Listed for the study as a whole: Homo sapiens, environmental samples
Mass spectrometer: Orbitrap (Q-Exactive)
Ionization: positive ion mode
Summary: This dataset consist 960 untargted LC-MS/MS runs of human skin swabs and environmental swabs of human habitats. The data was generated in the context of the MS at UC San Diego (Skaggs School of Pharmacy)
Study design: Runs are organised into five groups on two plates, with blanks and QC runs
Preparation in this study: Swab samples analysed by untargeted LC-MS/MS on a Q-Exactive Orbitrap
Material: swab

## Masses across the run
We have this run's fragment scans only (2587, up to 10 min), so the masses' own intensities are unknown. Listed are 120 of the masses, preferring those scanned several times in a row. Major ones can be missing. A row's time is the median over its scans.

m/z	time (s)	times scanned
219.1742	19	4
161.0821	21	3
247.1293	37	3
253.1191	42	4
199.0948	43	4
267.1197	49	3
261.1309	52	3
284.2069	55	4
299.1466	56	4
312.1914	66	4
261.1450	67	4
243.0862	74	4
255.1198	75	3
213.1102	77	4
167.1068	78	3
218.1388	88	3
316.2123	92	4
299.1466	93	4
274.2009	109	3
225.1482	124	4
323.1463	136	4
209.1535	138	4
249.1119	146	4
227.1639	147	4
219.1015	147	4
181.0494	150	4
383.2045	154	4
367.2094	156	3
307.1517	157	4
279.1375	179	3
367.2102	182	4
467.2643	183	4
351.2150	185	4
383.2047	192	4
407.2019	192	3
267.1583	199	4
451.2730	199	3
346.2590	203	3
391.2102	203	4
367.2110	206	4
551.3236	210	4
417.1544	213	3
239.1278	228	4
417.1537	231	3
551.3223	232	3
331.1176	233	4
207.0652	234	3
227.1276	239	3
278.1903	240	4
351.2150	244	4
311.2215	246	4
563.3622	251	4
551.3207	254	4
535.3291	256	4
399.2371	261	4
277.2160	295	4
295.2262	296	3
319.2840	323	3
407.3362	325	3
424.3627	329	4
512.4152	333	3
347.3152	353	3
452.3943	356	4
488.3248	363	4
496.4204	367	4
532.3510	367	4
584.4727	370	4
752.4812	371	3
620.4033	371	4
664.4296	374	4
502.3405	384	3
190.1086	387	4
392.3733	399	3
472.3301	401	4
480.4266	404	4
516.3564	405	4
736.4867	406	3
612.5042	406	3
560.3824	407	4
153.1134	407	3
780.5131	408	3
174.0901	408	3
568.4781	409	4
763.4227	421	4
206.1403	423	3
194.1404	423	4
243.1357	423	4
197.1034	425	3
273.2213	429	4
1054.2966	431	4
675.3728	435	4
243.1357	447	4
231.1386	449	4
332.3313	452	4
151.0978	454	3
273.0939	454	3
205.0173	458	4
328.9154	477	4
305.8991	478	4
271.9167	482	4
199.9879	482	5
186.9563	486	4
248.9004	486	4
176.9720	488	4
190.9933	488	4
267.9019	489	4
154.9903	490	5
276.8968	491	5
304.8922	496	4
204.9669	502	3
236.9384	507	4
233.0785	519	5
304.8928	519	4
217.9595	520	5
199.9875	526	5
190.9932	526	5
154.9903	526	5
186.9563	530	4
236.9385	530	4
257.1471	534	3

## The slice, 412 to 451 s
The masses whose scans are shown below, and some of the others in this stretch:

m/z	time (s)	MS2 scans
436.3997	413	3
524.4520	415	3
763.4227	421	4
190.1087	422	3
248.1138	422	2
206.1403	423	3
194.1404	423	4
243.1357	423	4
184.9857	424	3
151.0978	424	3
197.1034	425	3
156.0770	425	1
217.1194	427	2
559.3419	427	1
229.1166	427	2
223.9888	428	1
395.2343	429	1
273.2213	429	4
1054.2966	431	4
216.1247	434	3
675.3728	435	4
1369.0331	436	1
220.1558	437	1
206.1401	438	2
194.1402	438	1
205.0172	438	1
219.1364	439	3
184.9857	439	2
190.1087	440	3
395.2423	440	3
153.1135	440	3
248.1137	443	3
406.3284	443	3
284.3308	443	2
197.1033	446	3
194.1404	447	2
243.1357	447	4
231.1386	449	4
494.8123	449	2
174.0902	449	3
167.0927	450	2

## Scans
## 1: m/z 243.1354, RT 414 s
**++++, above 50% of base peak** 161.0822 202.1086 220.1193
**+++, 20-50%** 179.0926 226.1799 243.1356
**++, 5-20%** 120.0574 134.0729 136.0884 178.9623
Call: Composition C12H15N6+; not identified further. Another ion of the same compound would help confirm this.
Peak formulas, by exact mass: 243.1356 = C12H15N6+ precursor | 202.1086 = C10H12N5+ | 161.0822 = C8H9N4+

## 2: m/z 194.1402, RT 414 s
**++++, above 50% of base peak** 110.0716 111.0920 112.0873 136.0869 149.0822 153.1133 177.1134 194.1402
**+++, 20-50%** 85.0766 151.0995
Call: Composition C9H16N5+; not identified further.
Peak formulas, by exact mass: 194.1402 = C9H16N5+ precursor | 153.1133 = C7H13N4+ | 149.0822 = C7H9N4+ | 136.0869 = C7H10N3+ | 112.0873 = C5H10N3+ | 111.0920 = C6H11N2+ | 110.0716 = C5H8N3+ | 85.0766 = C4H9N2+

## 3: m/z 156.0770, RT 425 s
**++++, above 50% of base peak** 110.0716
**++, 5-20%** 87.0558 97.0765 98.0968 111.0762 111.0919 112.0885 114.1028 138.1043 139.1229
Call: Tentatively histidine, NC(Cc1c[nH]cn1)C(=O)O (C6H9N3O2, [M+H]+).
Chance of each structure for C6H9N3O2 [M+H]+: histidine, NC(Cc1c[nH]cn1)C(=O)O (0.54) | other (0.46)
Peak formulas, by exact mass: 110.0716 = C5H8N3+ | 97.0765 = C5H9N2+ | 87.0558 = C3H7N2O+

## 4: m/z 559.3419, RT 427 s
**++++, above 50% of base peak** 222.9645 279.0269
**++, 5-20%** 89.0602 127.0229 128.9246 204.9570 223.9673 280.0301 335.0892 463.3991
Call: By mass alone: 89.0602 C4H9O2+.

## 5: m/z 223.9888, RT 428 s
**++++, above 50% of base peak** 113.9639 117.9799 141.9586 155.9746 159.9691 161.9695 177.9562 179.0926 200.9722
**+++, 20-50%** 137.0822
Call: Likely inorganic or metal-containing ion.

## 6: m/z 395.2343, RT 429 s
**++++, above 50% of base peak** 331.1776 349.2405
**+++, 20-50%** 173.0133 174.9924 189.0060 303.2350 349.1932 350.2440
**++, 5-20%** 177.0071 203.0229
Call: Mass differences fit C2H6O to 349.1932.

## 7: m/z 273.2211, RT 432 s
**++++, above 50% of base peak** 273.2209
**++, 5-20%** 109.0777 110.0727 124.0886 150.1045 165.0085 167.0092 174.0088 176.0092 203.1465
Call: Tentative composition C19H29O+. A better scan would help confirm this.

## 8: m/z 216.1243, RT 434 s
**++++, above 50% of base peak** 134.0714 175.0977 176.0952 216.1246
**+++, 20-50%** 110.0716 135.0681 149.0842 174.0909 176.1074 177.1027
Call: Composition C11H14N5+; not identified further. A better scan would help confirm this.
Peak formulas, by exact mass: 216.1246 = C11H14N5+ precursor | 175.0977 = C9H11N4+ | 174.0909 = C9H10N4+• | 134.0714 = C7H8N3+ | 110.0716 = C5H8N3+

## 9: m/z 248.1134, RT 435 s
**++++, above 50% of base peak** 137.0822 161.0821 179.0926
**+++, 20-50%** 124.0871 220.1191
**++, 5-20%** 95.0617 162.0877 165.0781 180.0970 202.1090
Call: Tentative composition C11H14N5O2+.
Peak formulas, by exact mass: 220.1191 = C10H14N5O+ | 202.1090 = C10H12N5+ | 179.0926 = C8H11N4O+ | 165.0781 = C7H9N4O+ | 161.0821 = C8H9N4+ | 137.0822 = C6H9N4+ | 124.0871 = C6H10N3+

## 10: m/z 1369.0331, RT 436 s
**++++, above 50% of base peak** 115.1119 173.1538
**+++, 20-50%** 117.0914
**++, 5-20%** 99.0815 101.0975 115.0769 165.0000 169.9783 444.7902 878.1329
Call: By mass alone: 173.1538 C10H21O2+, 117.0914 C6H13O2+, 115.1119 C7H15O+.

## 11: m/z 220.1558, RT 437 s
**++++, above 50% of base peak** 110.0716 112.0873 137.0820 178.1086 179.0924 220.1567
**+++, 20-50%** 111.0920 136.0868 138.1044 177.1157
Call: Tentative composition C11H18N5+.

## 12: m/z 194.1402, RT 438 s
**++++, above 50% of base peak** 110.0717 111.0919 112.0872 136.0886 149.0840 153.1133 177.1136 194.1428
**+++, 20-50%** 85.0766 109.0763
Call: Mass differences fit NH3 to 177.1136. By mass alone: 153.1133 C7H13N4+, 111.0919 C6H11N2+, 109.0763 C6H9N2+, 85.0766 C4H9N2+.

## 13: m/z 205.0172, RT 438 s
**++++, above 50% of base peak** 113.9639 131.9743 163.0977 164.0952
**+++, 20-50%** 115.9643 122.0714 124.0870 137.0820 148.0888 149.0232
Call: Reads as iron adduct ion (FeC7H9N4+). A better scan would help confirm this.

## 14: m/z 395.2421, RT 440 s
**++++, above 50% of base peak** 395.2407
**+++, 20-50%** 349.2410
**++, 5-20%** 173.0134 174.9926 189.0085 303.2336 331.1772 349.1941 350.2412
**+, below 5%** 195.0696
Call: Tentative composition C20H36NaO6+. A better scan would help confirm this.

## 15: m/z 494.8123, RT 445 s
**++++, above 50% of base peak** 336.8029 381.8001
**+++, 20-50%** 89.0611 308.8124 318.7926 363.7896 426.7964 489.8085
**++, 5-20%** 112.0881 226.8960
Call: Likely inorganic or metal-containing ion.

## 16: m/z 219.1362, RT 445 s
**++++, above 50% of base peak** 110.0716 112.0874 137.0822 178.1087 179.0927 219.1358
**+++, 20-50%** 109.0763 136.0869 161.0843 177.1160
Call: Tentative composition C10H15N6+. Another ion of the same compound would help confirm this.

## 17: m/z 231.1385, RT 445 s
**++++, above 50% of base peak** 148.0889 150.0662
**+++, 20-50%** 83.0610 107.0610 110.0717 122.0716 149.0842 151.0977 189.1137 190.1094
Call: By mass alone: 83.0610 C4H7N2+.

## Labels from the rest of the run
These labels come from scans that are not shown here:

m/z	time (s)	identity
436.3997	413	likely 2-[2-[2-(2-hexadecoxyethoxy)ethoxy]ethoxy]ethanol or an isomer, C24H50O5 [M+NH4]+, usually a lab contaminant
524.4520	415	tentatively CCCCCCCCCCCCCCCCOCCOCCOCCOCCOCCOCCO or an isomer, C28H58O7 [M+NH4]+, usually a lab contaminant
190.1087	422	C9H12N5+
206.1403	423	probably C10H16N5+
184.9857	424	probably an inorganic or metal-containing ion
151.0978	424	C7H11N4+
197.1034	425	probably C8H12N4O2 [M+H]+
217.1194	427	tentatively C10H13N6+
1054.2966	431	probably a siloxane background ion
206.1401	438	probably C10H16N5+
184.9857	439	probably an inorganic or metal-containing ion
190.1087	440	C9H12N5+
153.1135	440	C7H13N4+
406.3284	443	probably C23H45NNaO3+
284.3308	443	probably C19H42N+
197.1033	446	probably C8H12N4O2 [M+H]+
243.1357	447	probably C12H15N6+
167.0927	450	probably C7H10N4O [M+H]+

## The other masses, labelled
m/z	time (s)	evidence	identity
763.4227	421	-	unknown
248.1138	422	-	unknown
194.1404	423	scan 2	C9H16N5+
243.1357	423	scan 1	probably C12H15N6+
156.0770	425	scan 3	tentatively histidine, C6H9N3O2 [M+H]+
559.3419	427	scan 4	unknown
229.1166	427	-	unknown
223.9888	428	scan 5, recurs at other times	probably an inorganic or metal-containing ion (perhaps background, or a peak's tail)
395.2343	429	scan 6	unknown
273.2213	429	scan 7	tentatively C19H29O+
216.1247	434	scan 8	probably C11H14N5+
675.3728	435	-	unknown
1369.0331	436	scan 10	unknown
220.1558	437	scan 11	tentatively C11H18N5+
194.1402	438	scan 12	unknown
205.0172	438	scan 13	probably an iron adduct ion
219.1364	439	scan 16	tentatively C10H15N6+
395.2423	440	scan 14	tentatively C20H36NaO6+
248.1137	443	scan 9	tentatively C11H14N5O2+
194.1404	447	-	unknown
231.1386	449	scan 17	unknown
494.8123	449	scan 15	probably an inorganic or metal-containing ion
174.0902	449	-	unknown